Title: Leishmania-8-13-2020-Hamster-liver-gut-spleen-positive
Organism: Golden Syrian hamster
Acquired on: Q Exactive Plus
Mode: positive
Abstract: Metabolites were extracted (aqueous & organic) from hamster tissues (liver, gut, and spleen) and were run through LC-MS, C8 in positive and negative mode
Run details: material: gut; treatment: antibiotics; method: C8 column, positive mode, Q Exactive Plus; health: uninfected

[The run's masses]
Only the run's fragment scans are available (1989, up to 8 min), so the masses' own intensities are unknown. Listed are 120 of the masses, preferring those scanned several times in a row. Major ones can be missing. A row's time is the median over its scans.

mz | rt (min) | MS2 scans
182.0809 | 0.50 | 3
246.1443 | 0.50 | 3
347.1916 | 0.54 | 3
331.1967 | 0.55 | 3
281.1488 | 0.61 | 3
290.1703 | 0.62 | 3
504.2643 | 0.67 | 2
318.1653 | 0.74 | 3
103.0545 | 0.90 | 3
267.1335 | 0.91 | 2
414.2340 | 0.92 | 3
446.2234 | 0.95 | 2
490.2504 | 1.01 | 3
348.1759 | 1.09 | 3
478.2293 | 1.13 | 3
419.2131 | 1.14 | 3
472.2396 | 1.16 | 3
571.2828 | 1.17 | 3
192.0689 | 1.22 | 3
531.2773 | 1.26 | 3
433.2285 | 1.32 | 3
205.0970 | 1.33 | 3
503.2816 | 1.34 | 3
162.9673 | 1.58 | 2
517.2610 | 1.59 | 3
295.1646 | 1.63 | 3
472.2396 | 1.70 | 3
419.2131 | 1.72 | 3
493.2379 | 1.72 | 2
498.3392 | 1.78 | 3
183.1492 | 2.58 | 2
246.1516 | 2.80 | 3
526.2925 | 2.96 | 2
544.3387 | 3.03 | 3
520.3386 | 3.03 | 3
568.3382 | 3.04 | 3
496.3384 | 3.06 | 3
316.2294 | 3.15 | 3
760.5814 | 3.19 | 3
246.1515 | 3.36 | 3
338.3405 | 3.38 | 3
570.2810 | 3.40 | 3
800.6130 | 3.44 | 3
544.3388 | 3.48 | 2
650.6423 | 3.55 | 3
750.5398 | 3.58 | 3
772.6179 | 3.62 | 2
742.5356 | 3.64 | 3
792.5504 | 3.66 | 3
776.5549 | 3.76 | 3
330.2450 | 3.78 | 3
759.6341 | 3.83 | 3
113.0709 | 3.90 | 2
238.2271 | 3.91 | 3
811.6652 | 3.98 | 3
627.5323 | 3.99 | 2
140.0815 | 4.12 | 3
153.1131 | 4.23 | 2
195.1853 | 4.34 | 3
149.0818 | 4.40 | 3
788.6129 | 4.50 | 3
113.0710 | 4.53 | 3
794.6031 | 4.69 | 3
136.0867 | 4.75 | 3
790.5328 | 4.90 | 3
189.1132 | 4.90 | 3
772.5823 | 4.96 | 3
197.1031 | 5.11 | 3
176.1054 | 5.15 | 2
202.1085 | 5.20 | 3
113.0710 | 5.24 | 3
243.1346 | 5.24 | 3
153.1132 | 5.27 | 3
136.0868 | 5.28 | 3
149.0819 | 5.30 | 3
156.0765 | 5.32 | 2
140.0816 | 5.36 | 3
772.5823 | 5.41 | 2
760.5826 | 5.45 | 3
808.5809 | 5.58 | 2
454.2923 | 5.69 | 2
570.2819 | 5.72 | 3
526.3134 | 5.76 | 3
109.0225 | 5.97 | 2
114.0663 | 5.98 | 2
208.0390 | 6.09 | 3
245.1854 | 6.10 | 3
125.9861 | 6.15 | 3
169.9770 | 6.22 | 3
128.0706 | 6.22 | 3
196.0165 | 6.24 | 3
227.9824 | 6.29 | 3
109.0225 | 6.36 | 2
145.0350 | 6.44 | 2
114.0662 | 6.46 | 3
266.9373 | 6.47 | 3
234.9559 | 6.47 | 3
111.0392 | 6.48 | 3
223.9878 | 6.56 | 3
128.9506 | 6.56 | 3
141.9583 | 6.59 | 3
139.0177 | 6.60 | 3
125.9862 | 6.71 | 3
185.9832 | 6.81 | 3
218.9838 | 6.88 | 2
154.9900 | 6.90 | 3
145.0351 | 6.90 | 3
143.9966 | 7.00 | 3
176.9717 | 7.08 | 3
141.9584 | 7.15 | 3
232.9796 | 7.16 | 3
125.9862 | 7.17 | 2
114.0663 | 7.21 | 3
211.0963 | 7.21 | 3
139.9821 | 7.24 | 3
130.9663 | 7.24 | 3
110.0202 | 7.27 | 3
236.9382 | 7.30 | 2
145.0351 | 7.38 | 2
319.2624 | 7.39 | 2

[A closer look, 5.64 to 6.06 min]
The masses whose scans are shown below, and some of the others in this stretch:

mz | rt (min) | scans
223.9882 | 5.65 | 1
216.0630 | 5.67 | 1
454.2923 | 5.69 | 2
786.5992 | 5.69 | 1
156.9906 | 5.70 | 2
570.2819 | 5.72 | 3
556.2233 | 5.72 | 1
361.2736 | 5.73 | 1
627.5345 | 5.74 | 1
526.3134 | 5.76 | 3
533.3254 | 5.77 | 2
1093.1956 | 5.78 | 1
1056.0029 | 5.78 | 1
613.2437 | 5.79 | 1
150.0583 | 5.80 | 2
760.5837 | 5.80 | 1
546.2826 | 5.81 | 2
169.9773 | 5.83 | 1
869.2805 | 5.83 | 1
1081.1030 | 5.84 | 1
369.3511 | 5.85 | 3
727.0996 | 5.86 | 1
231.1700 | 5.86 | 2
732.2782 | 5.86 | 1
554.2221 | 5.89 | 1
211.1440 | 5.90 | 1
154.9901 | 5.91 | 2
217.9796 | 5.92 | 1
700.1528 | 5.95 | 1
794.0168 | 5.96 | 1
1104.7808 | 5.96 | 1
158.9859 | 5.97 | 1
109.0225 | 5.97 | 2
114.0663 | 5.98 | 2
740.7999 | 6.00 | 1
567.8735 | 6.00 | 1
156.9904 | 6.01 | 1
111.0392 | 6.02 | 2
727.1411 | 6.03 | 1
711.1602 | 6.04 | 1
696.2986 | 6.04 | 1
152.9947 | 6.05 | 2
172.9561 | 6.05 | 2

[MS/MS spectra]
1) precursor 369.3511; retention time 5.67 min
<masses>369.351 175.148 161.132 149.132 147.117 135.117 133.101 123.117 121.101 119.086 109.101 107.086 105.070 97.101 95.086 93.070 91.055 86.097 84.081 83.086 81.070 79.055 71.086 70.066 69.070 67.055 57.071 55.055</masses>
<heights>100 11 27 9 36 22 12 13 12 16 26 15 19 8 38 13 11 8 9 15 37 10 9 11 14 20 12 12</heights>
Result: The ion is best explained as C27H45+.
Fragment ions:
369.351 C27H45+ (precursor)
175.148 C13H19+
161.132 C12H17+
149.132 C11H17+
147.117 C11H15+
135.117 C10H15+
133.101 C10H13+
123.117 C9H15+
121.101 C9H13+
119.086 C9H11+
109.101 C8H13+
107.086 C8H11+
105.070 C8H9+
97.101 C7H13+
95.086 C7H11+
93.070 C7H9+
91.055 C7H7+
83.086 C6H11+
81.070 C6H9+
79.055 C6H7+
71.086 C5H11+
69.070 C5H9+
67.055 C5H7+
57.071 C4H9+
55.055 C4H7+

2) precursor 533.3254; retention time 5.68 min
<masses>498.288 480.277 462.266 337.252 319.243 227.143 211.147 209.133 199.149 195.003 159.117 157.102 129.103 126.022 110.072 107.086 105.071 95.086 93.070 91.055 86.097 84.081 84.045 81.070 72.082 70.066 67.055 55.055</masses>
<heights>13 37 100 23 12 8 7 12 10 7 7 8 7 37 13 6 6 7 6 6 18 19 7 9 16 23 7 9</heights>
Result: Ion C26H49N2O7S+, likely [M+NH4]+ of C26H45NO7S; structure open. Confidence 0.96.
Fragment ions:
498.288 C26H44NO6S+ (loss of H2O + NH3)
480.277 C26H42NO5S+ (loss of 2 H2O + NH3)
227.143 C16H19O+
199.149 C15H19+
159.117 C12H15+
157.102 C12H13+
129.103 C6H13N2O+
126.022 C2H8NO3S+
107.086 C8H11+
105.071 C8H9+
95.086 C7H11+
93.070 C7H9+
91.055 C7H7+
86.097 C5H12N+
84.081 C5H10N+
84.045 C4H6NO+
81.070 C6H9+
72.082 C4H10N+
70.066 C4H8N+
67.055 C5H7+
55.055 C4H7+
Possible structures for C26H45NO7S [M+NH4]+ (probability):
CC(CCC(=O)NCCS(=O)(=O)O)C1CCC2C3(O)CCC4CC(O)CCC4(C)C3CC(O)C12C 0.13
CC1CC(O)CC2CC(O)C3C(CC(O)C4(C)C(C(C)CCC(=O)NCCS(=O)(=O)O)CCC34)C12 0.05
taurohyocholic acid, CC(CCC(=O)NCCS(=O)(=O)O)C1CCC2C3C(O)C(O)C4CC(O)CCC4(C)C3CCC12C 0.04
CC(CCC(=O)NCCS(=O)(=O)O)C1CCC2(O)C3C(O)CC4CC(O)CCC4(C)C3CCC12C 0.03
none of these 0.75

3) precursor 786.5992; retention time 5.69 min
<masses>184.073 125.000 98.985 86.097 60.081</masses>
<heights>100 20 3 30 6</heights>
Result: Lipid: PC 36:2 (C44H84NO8P, [M+H]+). Sum composition; the individual chains are not resolved.
Fragment ions:
184.073 C5H15NO4P+
125.000 C2H6O4P+
86.097 C5H12N+
60.081 C3H10N+

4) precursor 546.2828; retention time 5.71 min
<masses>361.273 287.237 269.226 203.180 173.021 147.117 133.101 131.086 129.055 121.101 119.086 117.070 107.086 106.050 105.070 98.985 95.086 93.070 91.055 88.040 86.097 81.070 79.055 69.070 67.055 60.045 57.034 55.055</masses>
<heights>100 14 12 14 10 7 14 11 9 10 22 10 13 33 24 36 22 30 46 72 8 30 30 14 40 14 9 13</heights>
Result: Lipid LPS 20:4 (C26H44NO9P, [M+H]+); chains and positions are not fixed. Confidence 0.90.
Fragment ions:
361.273 C23H37O3+
287.237 C20H31O+
269.226 C20H29+
203.180 C15H23+
173.021 C3H10O6P+
147.117 C11H15+
133.101 C10H13+
131.086 C10H11+
129.055 C6H9O3+
121.101 C9H13+
119.086 C9H11+
117.070 C9H9+
107.086 C8H11+
106.050 C3H8NO3+
105.070 C8H9+
98.985 H4O4P+
95.086 C7H11+
93.070 C7H9+
91.055 C7H7+
88.040 C3H6NO2+
86.097 C5H12N+
81.070 C6H9+
79.055 C6H7+
69.070 C5H9+
67.055 C5H7+
60.045 C2H6NO+
57.034 C3H5O+
55.055 C4H7+

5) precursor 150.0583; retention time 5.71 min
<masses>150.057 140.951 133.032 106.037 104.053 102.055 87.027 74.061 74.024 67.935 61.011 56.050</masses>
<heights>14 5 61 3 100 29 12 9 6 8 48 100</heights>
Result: Neutral formula C5H11NO2S ([M+H]+); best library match Methionine, SMILES CSCCC(N)C(=O)O.
Fragment ions:
133.032 C5H9O2S+ (loss of NH3)
104.053 C4H10NS+ (loss of CH2O2)
102.055 C4H8NO2+ (loss of CH4S)
87.027 C4H7S+ (loss of CH5NO2)
74.061 C3H8NO+ (loss of C2H4OS)
74.024 C2H4NO2+ (loss of C3H8S)
61.011 C2H5S+ (loss of C3H7NO2)
56.050 C3H6N+ (loss of C2H6O2S)

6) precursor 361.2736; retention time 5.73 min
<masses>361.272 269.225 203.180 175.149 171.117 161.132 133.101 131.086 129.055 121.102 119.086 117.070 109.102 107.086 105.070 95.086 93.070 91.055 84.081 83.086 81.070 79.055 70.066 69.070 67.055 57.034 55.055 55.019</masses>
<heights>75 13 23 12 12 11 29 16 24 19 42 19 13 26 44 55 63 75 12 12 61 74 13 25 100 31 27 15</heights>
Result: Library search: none. No formula scored well. Fragments with one fitting formula: 171.117 C13H15+, 161.132 C12H17+, 133.101 C10H13+, 131.086 C10H11+, 121.102 C9H13+, 119.086 C9H11+, 117.070 C9H9+, 109.102 C8H13+, 107.086 C8H11+, 105.070 C8H9+, 95.086 C7H11+, 93.070 C7H9+, 91.055 C7H7+, 84.081 C5H10N+, 83.086 C6H11+, 81.070 C6H9+, 79.055 C6H7+, 70.066 C4H8N+, 69.070 C5H9+, 67.055 C5H7+, 57.034 C3H5O+, 55.055 C4H7+, 55.019 C3H3O+.

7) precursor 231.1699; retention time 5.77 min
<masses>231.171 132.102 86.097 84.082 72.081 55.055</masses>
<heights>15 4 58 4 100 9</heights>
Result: C11H22N2O3, seen as [M+H]+. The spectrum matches ValylIsoleucine, CCC(C)C(NC(=O)C(N)C(C)C)C(=O)O (MSI level 2). A positional isomer or stereoisomer could give the same spectrum.
Fragment ions:
231.171 C11H23N2O3+ (precursor)
132.102 C6H14NO2+ (loss of C5H9NO)
86.097 C5H12N+
84.082 C5H10N+
72.081 C4H10N+
55.055 C4H7+

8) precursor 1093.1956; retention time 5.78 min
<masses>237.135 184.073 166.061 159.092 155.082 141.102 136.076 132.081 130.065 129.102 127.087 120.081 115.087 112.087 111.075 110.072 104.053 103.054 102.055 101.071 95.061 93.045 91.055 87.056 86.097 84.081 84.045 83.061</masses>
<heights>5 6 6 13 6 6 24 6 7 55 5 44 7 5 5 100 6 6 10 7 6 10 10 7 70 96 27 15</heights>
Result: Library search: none. No formula scored well. Fragments with one fitting formula: 159.092 C10H11N2+, 132.081 C9H10N+, 130.065 C9H8N+, 120.081 C8H10N+, 115.087 C5H11N2O+, 110.072 C5H8N3+, 103.054 C8H7+, 102.055 C4H8NO2+, 101.071 C4H9N2O+, 95.061 C5H7N2+, 93.045 C5H5N2+, 91.055 C7H7+, 87.056 C3H7N2O+, 86.097 C5H12N+, 84.081 C5H10N+, 84.045 C4H6NO+, 83.061 C4H7N2+.

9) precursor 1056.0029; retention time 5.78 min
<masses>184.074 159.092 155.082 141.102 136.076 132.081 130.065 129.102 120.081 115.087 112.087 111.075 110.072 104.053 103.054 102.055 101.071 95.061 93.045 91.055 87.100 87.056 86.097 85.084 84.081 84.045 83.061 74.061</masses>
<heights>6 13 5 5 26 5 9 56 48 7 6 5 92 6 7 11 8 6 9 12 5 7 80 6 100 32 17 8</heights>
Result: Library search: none. No formula scored well. Fragments with one fitting formula: 159.092 C10H11N2+, 130.065 C9H8N+, 120.081 C8H10N+, 115.087 C5H11N2O+, 103.054 C8H7+, 102.055 C4H8NO2+, 101.071 C4H9N2O+, 95.061 C5H7N2+, 93.045 C5H5N2+, 91.055 C7H7+, 87.056 C3H7N2O+, 86.097 C5H12N+, 84.081 C5H10N+, 84.045 C4H6NO+, 83.061 C4H7N2+, 74.061 C3H8NO+.

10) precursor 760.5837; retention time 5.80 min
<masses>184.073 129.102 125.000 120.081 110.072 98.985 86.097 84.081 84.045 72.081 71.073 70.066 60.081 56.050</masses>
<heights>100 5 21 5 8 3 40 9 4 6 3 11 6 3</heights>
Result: phosphatidylcholine; PC 34:1; C42H82NO8P; [M+H]+. Only the total of carbons and double bonds is known.
Fragment ions:
184.073 C5H15NO4P+
125.000 C2H6O4P+
120.081 C8H10N+
86.097 C5H12N+
84.081 C5H10N+
72.081 C4H10N+
70.066 C4H8N+
60.081 C3H10N+

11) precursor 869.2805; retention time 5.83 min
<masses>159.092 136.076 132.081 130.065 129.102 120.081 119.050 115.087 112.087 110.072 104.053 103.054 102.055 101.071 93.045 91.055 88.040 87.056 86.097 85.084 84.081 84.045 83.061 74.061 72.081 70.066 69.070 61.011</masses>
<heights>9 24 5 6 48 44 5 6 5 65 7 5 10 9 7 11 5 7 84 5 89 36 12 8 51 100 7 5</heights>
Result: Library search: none. No formula scored well. Fragments with one fitting formula: 159.092 C10H11N2+, 130.065 C9H8N+, 120.081 C8H10N+, 115.087 C5H11N2O+, 103.054 C8H7+, 102.055 C4H8NO2+, 101.071 C4H9N2O+, 93.045 C5H5N2+, 91.055 C7H7+, 88.040 C3H6NO2+, 87.056 C3H7N2O+, 86.097 C5H12N+, 84.081 C5H10N+, 84.045 C4H6NO+, 83.061 C4H7N2+, 74.061 C3H8NO+, 72.081 C4H10N+, 70.066 C4H8N+, 69.070 C5H9+.

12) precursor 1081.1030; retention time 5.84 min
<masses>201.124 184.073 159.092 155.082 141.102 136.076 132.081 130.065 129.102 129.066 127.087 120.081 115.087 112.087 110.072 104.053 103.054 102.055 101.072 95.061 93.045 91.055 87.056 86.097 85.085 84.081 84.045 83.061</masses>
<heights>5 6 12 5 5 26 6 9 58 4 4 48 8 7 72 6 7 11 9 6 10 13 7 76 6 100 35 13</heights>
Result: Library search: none. No formula scored well. Fragments with one fitting formula: 159.092 C10H11N2+, 132.081 C9H10N+, 130.065 C9H8N+, 120.081 C8H10N+, 115.087 C5H11N2O+, 112.087 C5H10N3+, 110.072 C5H8N3+, 103.054 C8H7+, 102.055 C4H8NO2+, 101.072 C4H9N2O+, 95.061 C5H7N2+, 93.045 C5H5N2+, 91.055 C7H7+, 87.056 C3H7N2O+, 86.097 C5H12N+, 84.081 C5H10N+, 84.045 C4H6NO+, 83.061 C4H7N2+.

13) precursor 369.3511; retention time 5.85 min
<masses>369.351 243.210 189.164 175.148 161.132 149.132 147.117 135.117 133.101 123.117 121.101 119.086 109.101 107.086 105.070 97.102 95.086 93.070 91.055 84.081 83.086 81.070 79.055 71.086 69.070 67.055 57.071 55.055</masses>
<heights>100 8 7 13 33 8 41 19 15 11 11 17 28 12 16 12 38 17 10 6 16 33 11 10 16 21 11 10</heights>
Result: The ion is best explained as C27H45+.
Fragment ions:
369.351 C27H45+ (precursor)
243.210 C18H27+
189.164 C14H21+
175.148 C13H19+
161.132 C12H17+
149.132 C11H17+
147.117 C11H15+
135.117 C10H15+
133.101 C10H13+
123.117 C9H15+
121.101 C9H13+
119.086 C9H11+
109.101 C8H13+
107.086 C8H11+
105.070 C8H9+
97.102 C7H13+
95.086 C7H11+
93.070 C7H9+
91.055 C7H7+
83.086 C6H11+
81.070 C6H9+
79.055 C6H7+
71.086 C5H11+
69.070 C5H9+
67.055 C5H7+
57.071 C4H9+
55.055 C4H7+

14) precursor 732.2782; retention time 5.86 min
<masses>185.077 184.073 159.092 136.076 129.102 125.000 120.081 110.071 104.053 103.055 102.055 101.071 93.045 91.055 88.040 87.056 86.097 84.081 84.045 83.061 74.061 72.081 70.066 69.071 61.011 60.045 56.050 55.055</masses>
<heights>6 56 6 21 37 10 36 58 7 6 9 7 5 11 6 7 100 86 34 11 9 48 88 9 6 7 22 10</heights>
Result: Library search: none. No formula scored well. Fragments with one fitting formula: 159.092 C10H11N2+, 120.081 C8H10N+, 110.071 C5H8N3+, 103.055 C8H7+, 102.055 C4H8NO2+, 101.071 C4H9N2O+, 93.045 C5H5N2+, 91.055 C7H7+, 88.040 C3H6NO2+, 87.056 C3H7N2O+, 86.097 C5H12N+, 84.081 C5H10N+, 84.045 C4H6NO+, 83.061 C4H7N2+, 74.061 C3H8NO+, 72.081 C4H10N+, 70.066 C4H8N+, 69.071 C5H9+, 60.045 C2H6NO+, 56.050 C3H6N+, 55.055 C4H7+.

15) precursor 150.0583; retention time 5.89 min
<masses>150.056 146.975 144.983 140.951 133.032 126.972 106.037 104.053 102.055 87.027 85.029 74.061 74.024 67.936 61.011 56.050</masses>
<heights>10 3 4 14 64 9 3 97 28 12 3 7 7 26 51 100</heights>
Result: Putatively Methionine (C5H11NO2S, [M+H]+): CSCCC(N)C(=O)O.
Fragment ions:
133.032 C5H9O2S+ (loss of NH3)
104.053 C4H10NS+ (loss of CH2O2)
102.055 C4H8NO2+ (loss of CH4S)
87.027 C4H7S+ (loss of CH5NO2)
85.029 C4H5O2+
74.061 C3H8NO+ (loss of C2H4OS)
74.024 C2H4NO2+ (loss of C3H8S)
61.011 C2H5S+ (loss of C3H7NO2)
56.050 C3H6N+ (loss of C2H6O2S)

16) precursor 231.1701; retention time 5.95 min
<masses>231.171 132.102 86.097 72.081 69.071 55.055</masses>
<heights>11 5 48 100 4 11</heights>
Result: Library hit: ValylIsoleucine; C11H22N2O3; [M+H]+; CCC(C)C(NC(=O)C(N)C(C)C)C(=O)O. A positional isomer or stereoisomer could give the same spectrum.
Fragment ions:
231.171 C11H23N2O3+ (precursor)
132.102 C6H14NO2+ (loss of C5H9NO)
86.097 C5H12N+
72.081 C4H10N+
55.055 C4H7+

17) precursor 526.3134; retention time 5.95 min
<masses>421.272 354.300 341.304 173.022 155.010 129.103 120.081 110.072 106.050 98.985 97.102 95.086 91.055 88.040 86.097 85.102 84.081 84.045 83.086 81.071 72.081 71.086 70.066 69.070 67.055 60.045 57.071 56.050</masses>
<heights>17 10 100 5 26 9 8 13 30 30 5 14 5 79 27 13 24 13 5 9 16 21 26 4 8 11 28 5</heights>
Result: Lipid LPS 18:0 (C24H48NO9P, [M+H]+); chains and positions are not fixed. Confidence 0.91.
Fragment ions:
421.272 C21H42O6P+
354.300 C21H40NO3+
341.304 C21H41O3+
173.022 C3H10O6P+
155.010 C3H8O5P+
120.081 C8H10N+
106.050 C3H8NO3+
98.985 H4O4P+
97.102 C7H13+
95.086 C7H11+
91.055 C7H7+
88.040 C3H6NO2+
86.097 C5H12N+
85.102 C6H13+
84.081 C5H10N+
84.045 C4H6NO+
83.086 C6H11+
81.071 C6H9+
72.081 C4H10N+
71.086 C5H11+
70.066 C4H8N+
69.070 C5H9+
67.055 C5H7+
60.045 C2H6NO+
57.071 C4H9+
56.050 C3H6N+

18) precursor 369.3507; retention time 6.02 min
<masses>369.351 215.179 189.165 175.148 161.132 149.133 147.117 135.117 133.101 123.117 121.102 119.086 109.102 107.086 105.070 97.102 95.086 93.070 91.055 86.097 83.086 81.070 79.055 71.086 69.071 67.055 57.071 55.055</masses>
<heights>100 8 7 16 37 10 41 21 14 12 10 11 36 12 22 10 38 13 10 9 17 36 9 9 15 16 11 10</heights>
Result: The ion is best explained as C27H45+.
Fragment ions:
369.351 C27H45+ (precursor)
215.179 C16H23+
189.165 C14H21+
175.148 C13H19+
161.132 C12H17+
149.133 C11H17+
147.117 C11H15+
135.117 C10H15+
133.101 C10H13+
123.117 C9H15+
121.102 C9H13+
119.086 C9H11+
109.102 C8H13+
107.086 C8H11+
105.070 C8H9+
97.102 C7H13+
95.086 C7H11+
93.070 C7H9+
91.055 C7H7+
83.086 C6H11+
81.070 C6H9+
79.055 C6H7+
71.086 C5H11+
69.071 C5H9+
67.055 C5H7+
57.071 C4H9+
55.055 C4H7+

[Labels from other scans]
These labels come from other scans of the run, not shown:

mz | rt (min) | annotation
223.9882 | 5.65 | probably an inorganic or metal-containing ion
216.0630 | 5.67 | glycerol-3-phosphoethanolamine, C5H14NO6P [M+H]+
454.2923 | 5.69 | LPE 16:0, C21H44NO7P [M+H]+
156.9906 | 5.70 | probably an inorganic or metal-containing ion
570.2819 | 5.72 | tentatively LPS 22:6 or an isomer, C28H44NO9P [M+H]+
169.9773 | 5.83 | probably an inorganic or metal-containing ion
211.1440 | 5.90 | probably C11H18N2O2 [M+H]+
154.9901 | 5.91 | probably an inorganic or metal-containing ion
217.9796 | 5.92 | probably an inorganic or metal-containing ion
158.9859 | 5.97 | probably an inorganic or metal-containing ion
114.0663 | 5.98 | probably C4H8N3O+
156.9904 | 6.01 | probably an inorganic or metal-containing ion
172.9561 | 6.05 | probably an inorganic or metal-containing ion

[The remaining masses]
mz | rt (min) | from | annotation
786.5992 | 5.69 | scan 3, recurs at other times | PC 36:2, C44H84NO8P [M+H]+ (perhaps background, or a peak's tail)
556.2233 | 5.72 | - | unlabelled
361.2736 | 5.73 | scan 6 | unlabelled
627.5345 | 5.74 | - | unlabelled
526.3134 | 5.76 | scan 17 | LPS 18:0, C24H48NO9P [M+H]+
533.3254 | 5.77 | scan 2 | probably C26H45NO7S [M+NH4]+
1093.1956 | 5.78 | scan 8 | unlabelled
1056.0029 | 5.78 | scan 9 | unlabelled
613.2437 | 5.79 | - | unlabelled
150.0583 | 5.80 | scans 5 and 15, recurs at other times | putatively Methionine, C5H11NO2S [M+H]+ (perhaps background, or a peak's tail)
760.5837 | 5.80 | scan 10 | PC 34:1, C42H82NO8P [M+H]+
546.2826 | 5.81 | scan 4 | LPS 20:4, C26H44NO9P [M+H]+
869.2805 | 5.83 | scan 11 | unlabelled
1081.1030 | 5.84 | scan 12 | unlabelled
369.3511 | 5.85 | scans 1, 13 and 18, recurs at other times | C27H45+ (perhaps background, or a peak's tail)
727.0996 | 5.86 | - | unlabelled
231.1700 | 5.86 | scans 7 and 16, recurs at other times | putatively ValylIsoleucine or an isomer, C11H22N2O3 [M+H]+ (perhaps background, or a peak's tail)
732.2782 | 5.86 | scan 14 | unlabelled
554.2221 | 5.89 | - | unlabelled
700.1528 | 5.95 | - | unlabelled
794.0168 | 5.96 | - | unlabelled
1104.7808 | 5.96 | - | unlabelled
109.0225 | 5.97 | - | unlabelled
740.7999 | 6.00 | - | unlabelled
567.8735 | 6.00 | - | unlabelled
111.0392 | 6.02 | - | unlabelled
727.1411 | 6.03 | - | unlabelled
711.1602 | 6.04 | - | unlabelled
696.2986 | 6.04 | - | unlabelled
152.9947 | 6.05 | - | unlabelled